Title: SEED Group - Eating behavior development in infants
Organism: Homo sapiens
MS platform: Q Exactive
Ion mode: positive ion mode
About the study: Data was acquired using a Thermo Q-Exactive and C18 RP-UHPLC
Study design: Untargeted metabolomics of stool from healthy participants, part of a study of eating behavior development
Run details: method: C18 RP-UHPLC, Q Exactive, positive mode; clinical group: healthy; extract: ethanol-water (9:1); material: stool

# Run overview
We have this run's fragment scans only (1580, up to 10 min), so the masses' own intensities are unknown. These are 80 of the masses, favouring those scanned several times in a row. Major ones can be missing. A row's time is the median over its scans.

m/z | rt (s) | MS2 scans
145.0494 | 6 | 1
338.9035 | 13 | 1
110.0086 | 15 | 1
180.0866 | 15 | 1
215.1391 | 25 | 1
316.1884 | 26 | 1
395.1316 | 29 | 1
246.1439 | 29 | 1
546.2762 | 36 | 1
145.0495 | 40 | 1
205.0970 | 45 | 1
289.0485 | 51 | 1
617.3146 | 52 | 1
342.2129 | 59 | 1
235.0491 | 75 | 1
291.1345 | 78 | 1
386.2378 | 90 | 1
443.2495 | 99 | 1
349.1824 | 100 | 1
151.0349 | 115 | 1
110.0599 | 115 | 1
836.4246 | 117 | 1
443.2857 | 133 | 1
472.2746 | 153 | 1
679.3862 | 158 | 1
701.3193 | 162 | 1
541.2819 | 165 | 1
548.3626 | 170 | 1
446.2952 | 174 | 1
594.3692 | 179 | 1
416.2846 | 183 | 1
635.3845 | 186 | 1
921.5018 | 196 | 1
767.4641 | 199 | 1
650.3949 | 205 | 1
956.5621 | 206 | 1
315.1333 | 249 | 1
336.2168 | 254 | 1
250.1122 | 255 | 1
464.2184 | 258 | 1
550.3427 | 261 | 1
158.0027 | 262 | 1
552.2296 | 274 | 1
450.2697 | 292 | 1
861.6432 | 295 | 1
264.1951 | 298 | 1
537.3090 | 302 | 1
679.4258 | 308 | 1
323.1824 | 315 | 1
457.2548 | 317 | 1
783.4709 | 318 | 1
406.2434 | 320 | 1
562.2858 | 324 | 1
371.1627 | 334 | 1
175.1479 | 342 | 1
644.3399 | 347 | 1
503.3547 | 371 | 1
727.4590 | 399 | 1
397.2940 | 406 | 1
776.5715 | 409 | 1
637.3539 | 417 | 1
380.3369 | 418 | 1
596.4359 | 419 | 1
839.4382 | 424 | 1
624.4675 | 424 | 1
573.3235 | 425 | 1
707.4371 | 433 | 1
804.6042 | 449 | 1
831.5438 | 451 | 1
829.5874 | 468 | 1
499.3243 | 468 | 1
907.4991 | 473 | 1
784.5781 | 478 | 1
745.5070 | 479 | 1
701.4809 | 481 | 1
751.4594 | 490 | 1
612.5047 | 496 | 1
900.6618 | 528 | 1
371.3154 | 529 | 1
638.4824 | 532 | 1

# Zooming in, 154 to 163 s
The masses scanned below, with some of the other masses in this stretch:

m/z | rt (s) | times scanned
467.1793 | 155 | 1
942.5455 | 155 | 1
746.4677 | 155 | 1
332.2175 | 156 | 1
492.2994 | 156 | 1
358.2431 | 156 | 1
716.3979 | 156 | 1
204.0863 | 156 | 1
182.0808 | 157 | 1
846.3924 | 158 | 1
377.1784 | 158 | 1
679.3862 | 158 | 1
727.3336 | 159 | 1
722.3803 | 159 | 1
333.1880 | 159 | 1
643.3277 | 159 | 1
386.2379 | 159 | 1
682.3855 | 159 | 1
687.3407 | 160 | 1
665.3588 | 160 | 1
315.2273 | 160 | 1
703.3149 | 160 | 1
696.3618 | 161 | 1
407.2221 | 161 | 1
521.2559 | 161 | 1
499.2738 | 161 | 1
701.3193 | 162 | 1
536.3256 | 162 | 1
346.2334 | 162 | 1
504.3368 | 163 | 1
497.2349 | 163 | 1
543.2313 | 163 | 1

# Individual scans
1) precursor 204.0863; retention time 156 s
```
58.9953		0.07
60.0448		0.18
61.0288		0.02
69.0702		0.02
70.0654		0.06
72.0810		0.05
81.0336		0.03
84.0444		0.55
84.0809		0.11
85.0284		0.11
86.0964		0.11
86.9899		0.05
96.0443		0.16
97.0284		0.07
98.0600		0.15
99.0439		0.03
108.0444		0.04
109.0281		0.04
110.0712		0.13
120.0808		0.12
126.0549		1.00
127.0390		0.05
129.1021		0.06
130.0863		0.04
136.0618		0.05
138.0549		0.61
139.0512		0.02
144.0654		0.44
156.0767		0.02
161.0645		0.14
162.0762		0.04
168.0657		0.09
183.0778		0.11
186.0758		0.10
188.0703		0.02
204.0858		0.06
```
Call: Likely N-acetylglucosamine, CC(=O)NC1C(O)OC(CO)C(O)C1O or a close isomer (C8H15NO6, [M+H-H2O]+). Class: Organooxygen compounds.
Peak formulas, by exact mass: m/z 204.0858 C8H14NO5+ precursor; m/z 186.0758 C8H12NO4+ (H2O lost); m/z 168.0657 C8H10NO3+ (2 H2O lost); m/z 162.0762 C6H12NO4+ (C2H2O lost); m/z 144.0654 C6H10NO3+ (C2H4O2 lost); m/z 138.0549 C7H8NO2+; m/z 130.0863 C6H12NO2+ (C2H2O3 lost); m/z 127.0390 C6H7O3+ (C2H7NO2 lost); m/z 126.0549 C6H8NO2+ (C2H6O3 lost); m/z 98.0600 C5H8NO+ (C3H6O4 lost); m/z 97.0284 C5H5O2+ (C3H9NO3 lost); m/z 96.0443 C5H6NO+ (C3H8O4 lost); m/z 86.0964 C5H12N+ (C3H2O5 lost); m/z 85.0284 C4H5O2+ (C4H9NO3 lost); m/z 84.0809 C5H10N+ (C3H4O5 lost); m/z 84.0444 C4H6NO+ (C4H8O4 lost); m/z 72.0810 C4H10N+ (C4H4O5 lost); m/z 70.0654 C4H8N+ (C4H6O5 lost); m/z 60.0448 C2H6NO+ (C6H8O4 lost)
Chance of each structure for C8H15NO6 [M+H-H2O]+: N-acetylglucosamine, CC(=O)NC1C(O)OC(CO)C(O)C1O 0.22; N-Acetyl-D-Mannosamine, CC(=O)NC(C=O)C(O)C(O)C(O)CO 0.05; something else 0.73

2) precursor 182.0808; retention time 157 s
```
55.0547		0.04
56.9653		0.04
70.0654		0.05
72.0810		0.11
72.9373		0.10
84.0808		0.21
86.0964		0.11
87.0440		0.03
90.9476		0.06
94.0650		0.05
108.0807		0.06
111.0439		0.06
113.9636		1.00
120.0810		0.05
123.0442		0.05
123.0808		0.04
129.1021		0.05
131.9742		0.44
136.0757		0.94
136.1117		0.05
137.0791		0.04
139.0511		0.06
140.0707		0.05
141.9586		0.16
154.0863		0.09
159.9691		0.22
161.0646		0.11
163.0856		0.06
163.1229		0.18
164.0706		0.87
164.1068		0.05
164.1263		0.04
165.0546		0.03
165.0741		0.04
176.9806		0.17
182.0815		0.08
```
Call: Ion C9H12NO3+, likely [M+H]+ of C9H11NO3; structure open.

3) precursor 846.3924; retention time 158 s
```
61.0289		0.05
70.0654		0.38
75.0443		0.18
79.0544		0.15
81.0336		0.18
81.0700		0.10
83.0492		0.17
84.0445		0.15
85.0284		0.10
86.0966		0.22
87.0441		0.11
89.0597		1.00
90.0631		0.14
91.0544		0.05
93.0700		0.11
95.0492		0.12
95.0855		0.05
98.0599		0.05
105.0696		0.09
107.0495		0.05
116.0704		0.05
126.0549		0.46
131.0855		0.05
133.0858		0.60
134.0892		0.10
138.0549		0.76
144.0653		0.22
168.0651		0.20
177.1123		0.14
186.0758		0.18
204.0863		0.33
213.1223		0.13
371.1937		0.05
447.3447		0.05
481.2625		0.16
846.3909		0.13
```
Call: Fragments with one fitting formula: 144.0653 C6H10NO3+, 138.0549 C7H8NO2+, 131.0855 C10H11+, 126.0549 C6H8NO2+, 116.0704 C5H10NO2+, 105.0696 C8H9+, 98.0599 C5H8NO+, 95.0492 C6H7O+, 93.0700 C7H9+, 91.0544 C7H7+, 89.0597 C4H9O2+, 87.0441 C4H7O2+, 86.0966 C5H12N+, 85.0284 C4H5O2+, 84.0445 C4H6NO+, 83.0492 C5H7O+, 81.0700 C6H9+, 81.0336 C5H5O+, 79.0544 C6H7+, 75.0443 C3H7O2+, 70.0654 C4H8N+, 61.0289 C2H5O2+. Commonly read as 89.0597 (polyethylene glycol unit), 86.0966 (leucine or isoleucine immonium), 70.0654 (proline immonium), though other structures fit.

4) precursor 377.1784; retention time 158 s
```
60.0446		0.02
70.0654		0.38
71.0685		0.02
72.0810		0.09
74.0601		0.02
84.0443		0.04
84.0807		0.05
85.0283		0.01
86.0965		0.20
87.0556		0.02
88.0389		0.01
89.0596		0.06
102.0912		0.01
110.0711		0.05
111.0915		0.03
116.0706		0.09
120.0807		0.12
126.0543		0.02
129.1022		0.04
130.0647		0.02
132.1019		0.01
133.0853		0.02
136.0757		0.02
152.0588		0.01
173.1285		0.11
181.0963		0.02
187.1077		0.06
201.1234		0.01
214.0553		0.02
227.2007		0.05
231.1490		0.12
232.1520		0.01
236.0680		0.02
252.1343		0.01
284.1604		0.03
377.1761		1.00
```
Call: Fragments with one fitting formula: 173.1285 C8H17N2O2+, 136.0757 C8H10NO+, 130.0647 C9H8N+, 129.1022 C6H13N2O+, 120.0807 C8H10N+, 116.0706 C5H10NO2+, 111.0915 C6H11N2+, 110.0711 C5H8N3+, 89.0596 C4H9O2+, 87.0556 C3H7N2O+, 86.0965 C5H12N+, 84.0807 C5H10N+, 84.0443 C4H6NO+, 74.0601 C3H8NO+, 72.0810 C4H10N+, 70.0654 C4H8N+, 60.0446 C2H6NO+. Commonly read as 120.0807 (phenylalanine immonium), 89.0596 (polyethylene glycol unit), 86.0965 (leucine or isoleucine immonium), though other structures fit.

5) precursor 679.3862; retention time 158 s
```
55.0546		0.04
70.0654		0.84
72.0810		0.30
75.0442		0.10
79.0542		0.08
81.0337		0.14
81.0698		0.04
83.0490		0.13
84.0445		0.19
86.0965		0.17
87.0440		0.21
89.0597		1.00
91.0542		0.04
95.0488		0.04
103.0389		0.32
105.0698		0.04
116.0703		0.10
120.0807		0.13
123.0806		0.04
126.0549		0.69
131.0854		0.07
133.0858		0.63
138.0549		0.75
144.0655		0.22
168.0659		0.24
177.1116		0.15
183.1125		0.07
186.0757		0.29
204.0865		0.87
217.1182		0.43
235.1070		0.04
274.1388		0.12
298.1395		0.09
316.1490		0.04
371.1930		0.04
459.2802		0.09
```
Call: Ion C28H59N2O16+, likely [M+NH4]+ of C28H55NO16; structure open. Class: Organooxygen compounds.
Peak formulas, by exact mass: m/z 459.2802 C20H43O11+; m/z 217.1182 C9H17N2O4+; m/z 204.0865 C8H14NO5+; m/z 186.0757 C8H12NO4+; m/z 183.1125 C9H15N2O2+; m/z 177.1116 C8H17O4+; m/z 168.0659 C8H10NO3+; m/z 144.0655 C6H10NO3+; m/z 138.0549 C7H8NO2+; m/z 131.0854 C10H11+; m/z 126.0549 C6H8NO2+; m/z 123.0806 C8H11O+; m/z 120.0807 C8H10N+; m/z 116.0703 C5H10NO2+; m/z 105.0698 C8H9+; m/z 103.0389 C4H7O3+; m/z 95.0488 C6H7O+; m/z 89.0597 C4H9O2+; m/z 87.0440 C4H7O2+; m/z 86.0965 C5H12N+; m/z 84.0445 C4H6NO+; m/z 83.0490 C5H7O+; m/z 81.0698 C6H9+; m/z 81.0337 C5H5O+; m/z 79.0542 C6H7+; m/z 75.0442 C3H7O2+; m/z 72.0810 C4H10N+; m/z 70.0654 C4H8N+; m/z 55.0546 C4H7+
Chance of each structure for C28H55NO16 [M+NH4]+: CC(=O)NC1C(OCCOCCOCCOCCOCCOCCOCCOCCOCCOCCO)OC(CO)C(O)C1O (in silico) 0.15; CC(=O)NCC1OC(OCCOCCOCCOCCOCCOCCOCCOCCOCCOCCO)C(O)C(O)C1O (in silico) 0.03; something else 0.82

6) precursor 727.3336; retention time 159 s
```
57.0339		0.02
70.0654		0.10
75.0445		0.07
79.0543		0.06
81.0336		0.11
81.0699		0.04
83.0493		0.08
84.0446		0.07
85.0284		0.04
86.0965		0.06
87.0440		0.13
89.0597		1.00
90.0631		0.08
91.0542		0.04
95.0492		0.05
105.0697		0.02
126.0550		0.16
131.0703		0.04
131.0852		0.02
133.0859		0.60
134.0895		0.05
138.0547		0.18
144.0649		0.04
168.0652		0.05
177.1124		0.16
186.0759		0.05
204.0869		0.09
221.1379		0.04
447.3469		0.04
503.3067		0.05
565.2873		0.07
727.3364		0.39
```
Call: Ranked ion formulas (unconfirmed): C27H55N2O20+, score 0.13. Fragments with one fitting formula: 126.0550 C6H8NO2+, 89.0597 C4H9O2+, 87.0440 C4H7O2+, 86.0965 C5H12N+, 84.0446 C4H6NO+, 83.0493 C5H7O+, 81.0336 C5H5O+, 79.0543 C6H7+, 75.0445 C3H7O2+, 70.0654 C4H8N+. Commonly read as 89.0597 (polyethylene glycol unit), though other structures fit.

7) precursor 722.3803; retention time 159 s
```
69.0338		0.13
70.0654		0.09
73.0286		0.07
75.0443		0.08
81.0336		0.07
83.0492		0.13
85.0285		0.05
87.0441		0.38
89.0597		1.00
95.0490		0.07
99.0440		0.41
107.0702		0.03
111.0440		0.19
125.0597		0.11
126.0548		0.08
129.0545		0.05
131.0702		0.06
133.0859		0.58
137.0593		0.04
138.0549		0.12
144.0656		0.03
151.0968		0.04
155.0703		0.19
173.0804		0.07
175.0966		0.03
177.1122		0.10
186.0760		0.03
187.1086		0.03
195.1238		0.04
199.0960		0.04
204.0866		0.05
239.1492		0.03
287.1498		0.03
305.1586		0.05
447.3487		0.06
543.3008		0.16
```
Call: Ranked ion formulas (unconfirmed): C30H60NO18+, score 0.52. Assuming C30H60NO18+: fragments: 543.3008 C24H47O13+, 447.3487 C28H47O4+, 305.1586 C14H25O7+, 204.0866 C8H14NO5+, 199.0960 C10H15O4+, 177.1122 C8H17O4+, 173.0804 C8H13O4+, 155.0703 C8H11O3+, 137.0593 C8H9O2+, 131.0702 C6H11O3+, 129.0545 C6H9O3+, 125.0597 C7H9O2+, 111.0440 C6H7O2+, 99.0440 C5H7O2+, 95.0490 C6H7O+, 89.0597 C4H9O2+, 87.0441 C4H7O2+, 85.0285 C4H5O2+, 83.0492 C5H7O+, 81.0336 C5H5O+, 75.0443 C3H7O2+, 73.0286 C3H5O2+, 69.0338 C4H5O+.

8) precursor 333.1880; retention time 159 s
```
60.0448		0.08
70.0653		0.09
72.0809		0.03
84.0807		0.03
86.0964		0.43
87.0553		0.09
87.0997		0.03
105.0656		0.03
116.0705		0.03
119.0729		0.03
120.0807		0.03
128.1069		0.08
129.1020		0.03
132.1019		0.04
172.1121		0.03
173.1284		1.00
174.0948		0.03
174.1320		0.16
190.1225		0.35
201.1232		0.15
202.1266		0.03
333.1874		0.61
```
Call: Fragments with one fitting formula: 173.1284 C8H17N2O2+, 128.1069 C7H14NO+, 87.0553 C3H7N2O+, 86.0964 C5H12N+, 70.0653 C4H8N+, 60.0448 C2H6NO+. Commonly read as 86.0964 (leucine or isoleucine immonium), though other structures fit.

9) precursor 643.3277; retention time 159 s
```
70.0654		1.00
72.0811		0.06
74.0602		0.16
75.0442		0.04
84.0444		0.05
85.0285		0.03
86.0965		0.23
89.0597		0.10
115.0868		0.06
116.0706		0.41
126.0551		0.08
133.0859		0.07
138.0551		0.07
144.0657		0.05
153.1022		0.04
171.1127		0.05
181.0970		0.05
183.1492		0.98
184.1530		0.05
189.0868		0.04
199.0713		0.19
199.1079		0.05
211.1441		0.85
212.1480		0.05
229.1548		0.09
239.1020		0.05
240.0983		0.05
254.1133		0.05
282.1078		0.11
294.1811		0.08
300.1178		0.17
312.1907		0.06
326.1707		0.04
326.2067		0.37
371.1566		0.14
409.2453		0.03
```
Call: Fragments with one fitting formula: 171.1127 C8H15N2O2+, 138.0551 C7H8NO2+, 126.0551 C6H8NO2+, 116.0706 C5H10NO2+, 115.0868 C5H11N2O+, 89.0597 C4H9O2+, 86.0965 C5H12N+, 84.0444 C4H6NO+, 74.0602 C3H8NO+, 72.0811 C4H10N+, 70.0654 C4H8N+. Commonly read as 86.0965 (leucine or isoleucine immonium), 70.0654 (proline immonium), though other structures fit.

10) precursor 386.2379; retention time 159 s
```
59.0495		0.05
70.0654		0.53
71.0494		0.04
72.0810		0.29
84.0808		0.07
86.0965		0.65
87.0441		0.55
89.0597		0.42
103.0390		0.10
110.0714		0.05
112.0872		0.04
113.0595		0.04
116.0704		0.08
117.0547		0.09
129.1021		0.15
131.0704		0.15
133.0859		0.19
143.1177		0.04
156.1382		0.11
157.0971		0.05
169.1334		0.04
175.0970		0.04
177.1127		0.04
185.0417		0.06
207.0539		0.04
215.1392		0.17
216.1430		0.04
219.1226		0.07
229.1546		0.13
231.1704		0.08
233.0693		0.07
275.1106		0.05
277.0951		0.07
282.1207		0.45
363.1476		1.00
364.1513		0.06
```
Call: The ion is C16H36NO9+. Class: Carboxylic acids and derivatives. This scan alone may not settle the call.
Peak formulas, by exact mass: m/z 177.1127 C8H17O4+; m/z 175.0970 C8H15O4+; m/z 156.1382 C9H18NO+; m/z 131.0704 C6H11O3+; m/z 117.0547 C5H9O3+; m/z 113.0595 C6H9O2+; m/z 103.0390 C4H7O3+; m/z 89.0597 C4H9O2+; m/z 87.0441 C4H7O2+; m/z 71.0494 C4H7O+; m/z 59.0495 C3H7O+

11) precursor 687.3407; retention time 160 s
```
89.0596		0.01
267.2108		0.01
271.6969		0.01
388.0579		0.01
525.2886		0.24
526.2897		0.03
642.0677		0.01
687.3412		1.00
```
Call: Ion C28H56NaO17+, likely [M+Na]+ of C28H56O17; structure open.
Peak formulas, by exact mass: m/z 687.3412 C28H56NaO17+ precursor; m/z 525.2886 C22H46NaO12+ (C6H10O5 lost)
Chance of each structure for C28H56O17 [M+Na]+: OCCOCCOCCOCCOCCOCCOCCOCCOCCOCCOCCOC1OC(CO)C(O)C(O)C1O (in silico) 0.18; something else 0.82

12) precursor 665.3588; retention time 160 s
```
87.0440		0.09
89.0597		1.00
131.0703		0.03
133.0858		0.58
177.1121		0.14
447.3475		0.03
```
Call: Appears at about the same time as scan 11, and the two masses fit one molecule, C28H56O17, as [M+Na]+ there and [M+H]+ here. The ion is then C28H57O17+.
Peak formulas, by exact mass: m/z 177.1121 C8H17O4+; m/z 89.0597 C4H9O2+; m/z 87.0440 C4H7O2+

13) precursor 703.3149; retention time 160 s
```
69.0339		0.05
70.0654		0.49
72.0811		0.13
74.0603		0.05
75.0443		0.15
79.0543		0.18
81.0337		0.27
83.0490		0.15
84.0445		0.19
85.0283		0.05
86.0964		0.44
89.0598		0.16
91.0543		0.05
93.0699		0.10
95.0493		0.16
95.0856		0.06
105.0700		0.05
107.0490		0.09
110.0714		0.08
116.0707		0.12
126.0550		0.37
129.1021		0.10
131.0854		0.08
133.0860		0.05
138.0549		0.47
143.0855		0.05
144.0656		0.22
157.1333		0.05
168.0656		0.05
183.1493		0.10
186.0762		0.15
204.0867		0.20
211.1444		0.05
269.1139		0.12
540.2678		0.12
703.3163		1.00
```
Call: Comes out with scan 11, and together they fit one molecule, C28H56O17, as [M+Na]+ there and [M+K]+ here. From this scan alone: Fragments with one fitting formula: 168.0656 C8H10NO3+, 157.1333 C8H17N2O+, 144.0656 C6H10NO3+, 143.0855 C11H11+, 138.0549 C7H8NO2+, 131.0854 C10H11+, 129.1021 C6H13N2O+, 126.0550 C6H8NO2+, 116.0707 C5H10NO2+, 107.0490 C7H7O+, 105.0700 C8H9+, 95.0856 C7H11+, 95.0493 C6H7O+, 93.0699 C7H9+, 91.0543 C7H7+, 89.0598 C4H9O2+, 86.0964 C5H12N+, 85.0283 C4H5O2+, 84.0445 C4H6NO+, 83.0490 C5H7O+, 81.0337 C5H5O+, 79.0543 C6H7+, 75.0443 C3H7O2+, 74.0603 C3H8NO+, 72.0811 C4H10N+, 70.0654 C4H8N+, 69.0339 C4H5O+. Commonly read as 89.0598 (polyethylene glycol unit), 86.0964 (leucine or isoleucine immonium), 84.0445 (glutamate or glutamine fragment), though other structures fit.

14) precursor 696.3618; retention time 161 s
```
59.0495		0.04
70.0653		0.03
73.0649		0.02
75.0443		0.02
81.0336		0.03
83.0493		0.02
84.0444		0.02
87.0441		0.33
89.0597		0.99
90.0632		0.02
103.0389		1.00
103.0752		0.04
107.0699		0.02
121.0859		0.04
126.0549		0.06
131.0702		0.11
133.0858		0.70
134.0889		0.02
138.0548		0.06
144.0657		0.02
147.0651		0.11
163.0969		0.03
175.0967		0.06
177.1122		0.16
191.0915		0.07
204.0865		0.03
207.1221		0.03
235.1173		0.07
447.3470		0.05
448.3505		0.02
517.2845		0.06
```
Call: Fragments with one fitting formula: 138.0548 C7H8NO2+, 131.0702 C6H11O3+, 126.0549 C6H8NO2+, 103.0389 C4H7O3+, 89.0597 C4H9O2+, 87.0441 C4H7O2+. Commonly read as 89.0597 (polyethylene glycol unit), though other structures fit.

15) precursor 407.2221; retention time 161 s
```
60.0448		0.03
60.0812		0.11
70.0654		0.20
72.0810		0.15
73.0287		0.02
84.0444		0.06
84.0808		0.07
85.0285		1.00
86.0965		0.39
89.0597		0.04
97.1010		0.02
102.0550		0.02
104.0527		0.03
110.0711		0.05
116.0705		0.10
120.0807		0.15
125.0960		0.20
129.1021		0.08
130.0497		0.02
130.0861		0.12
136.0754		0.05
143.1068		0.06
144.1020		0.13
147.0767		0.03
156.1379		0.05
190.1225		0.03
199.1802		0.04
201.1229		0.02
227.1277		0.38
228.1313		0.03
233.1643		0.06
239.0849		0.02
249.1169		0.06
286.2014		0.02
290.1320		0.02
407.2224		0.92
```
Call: Ion C18H35N2O6S+, likely [M+H]+ of C18H34N2O6S; structure open. This scan alone may not settle the call.
Peak formulas, by exact mass: m/z 407.2224 C18H35N2O6S+ precursor; m/z 227.1277 C12H19O4+ (C6H16N2O2S lost); m/z 199.1802 C11H23N2O+; m/z 156.1379 C9H18NO+; m/z 144.1020 C7H14NO2+; m/z 143.1068 C8H15O2+; m/z 136.0754 C8H10NO+; m/z 130.0861 C6H12NO2+; m/z 129.1021 C6H13N2O+; m/z 125.0960 C8H13O+; m/z 120.0807 C8H10N+; m/z 116.0705 C5H10NO2+; m/z 86.0965 C5H12N+; m/z 85.0285 C4H5O2+; m/z 84.0808 C5H10N+; m/z 84.0444 C4H6NO+; m/z 72.0810 C4H10N+; m/z 70.0654 C4H8N+; m/z 60.0812 C3H10N+
Chance of each structure for C18H34N2O6S [M+H]+: CCCCCC(CC(=O)OC(CC(=O)[O-])C[N+](C)(C)C)SCC(N)C(=O)O (in silico) 0.15; something else 0.85

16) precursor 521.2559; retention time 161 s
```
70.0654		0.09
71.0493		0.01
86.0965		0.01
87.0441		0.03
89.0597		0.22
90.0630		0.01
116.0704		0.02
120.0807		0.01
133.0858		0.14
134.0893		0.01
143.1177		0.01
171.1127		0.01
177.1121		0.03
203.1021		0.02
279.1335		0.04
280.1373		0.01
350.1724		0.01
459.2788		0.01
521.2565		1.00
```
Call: Fragments with one fitting formula: 143.1177 C7H15N2O+, 116.0704 C5H10NO2+, 89.0597 C4H9O2+, 87.0441 C4H7O2+, 70.0654 C4H8N+. Commonly read as 89.0597 (polyethylene glycol unit), 70.0654 (proline immonium), though other structures fit.

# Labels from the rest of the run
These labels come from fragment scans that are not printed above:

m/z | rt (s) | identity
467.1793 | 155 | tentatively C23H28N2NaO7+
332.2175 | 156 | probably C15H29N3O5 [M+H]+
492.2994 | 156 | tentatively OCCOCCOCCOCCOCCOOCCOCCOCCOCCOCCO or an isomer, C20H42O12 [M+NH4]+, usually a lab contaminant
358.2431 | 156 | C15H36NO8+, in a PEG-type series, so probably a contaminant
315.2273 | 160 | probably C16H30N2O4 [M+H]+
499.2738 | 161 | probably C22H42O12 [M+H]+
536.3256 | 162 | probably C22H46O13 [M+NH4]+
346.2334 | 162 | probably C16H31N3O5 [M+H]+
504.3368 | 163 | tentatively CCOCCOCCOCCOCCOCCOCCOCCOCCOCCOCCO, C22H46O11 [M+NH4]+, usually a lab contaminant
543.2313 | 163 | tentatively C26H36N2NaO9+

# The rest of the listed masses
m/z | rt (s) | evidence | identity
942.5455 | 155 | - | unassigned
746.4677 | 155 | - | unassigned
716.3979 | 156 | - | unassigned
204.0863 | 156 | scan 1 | likely N-acetylglucosamine or an isomer, C8H15NO6 [M+H-H2O]+
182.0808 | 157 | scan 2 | probably C9H11NO3 [M+H]+
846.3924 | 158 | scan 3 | unassigned
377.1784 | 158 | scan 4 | unassigned
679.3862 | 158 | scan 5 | probably C28H55NO16 [M+NH4]+
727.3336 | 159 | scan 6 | unassigned
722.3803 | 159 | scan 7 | unassigned
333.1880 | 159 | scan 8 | unassigned
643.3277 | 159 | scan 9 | unassigned
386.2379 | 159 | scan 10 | probably C16H36NO9+
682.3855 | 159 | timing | probably [M+NH4]+ of the molecule that gives 687.3407 (C28H56O17), in a PEG-type series, so probably a contaminant
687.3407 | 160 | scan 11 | probably C28H56O17 [M+Na]+, in a PEG-type series, so probably a contaminant
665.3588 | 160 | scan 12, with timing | probably [M+H]+ of the molecule that gives 687.3407 (C28H56O17), in a PEG-type series, so probably a contaminant
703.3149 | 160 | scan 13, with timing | probably [M+K]+ of the molecule that gives 687.3407 (C28H56O17), in a PEG-type series, so probably a contaminant
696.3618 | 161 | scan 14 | unassigned
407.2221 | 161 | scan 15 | probably C18H34N2O6S [M+H]+
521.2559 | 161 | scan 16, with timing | probably [M+Na]+ of the molecule that gives 499.2738 (C22H42O12)
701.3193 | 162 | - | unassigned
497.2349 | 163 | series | probably an ethoxylated polymer, in a series 44.026 Da apart in neutral mass

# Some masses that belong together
- At 160 s, 4 masses probably come from one molecule, C28H56O17, in a PEG-type series, so probably a contaminant: 687.3407 [M+Na]+, 665.3588 [M+H]+, 682.3855 [M+NH4]+ and 703.3149 [M+K]+.
- At 161 s, 2 masses probably come from one molecule, C22H42O12: 499.2738 [M+H]+ and 521.2559 [M+Na]+.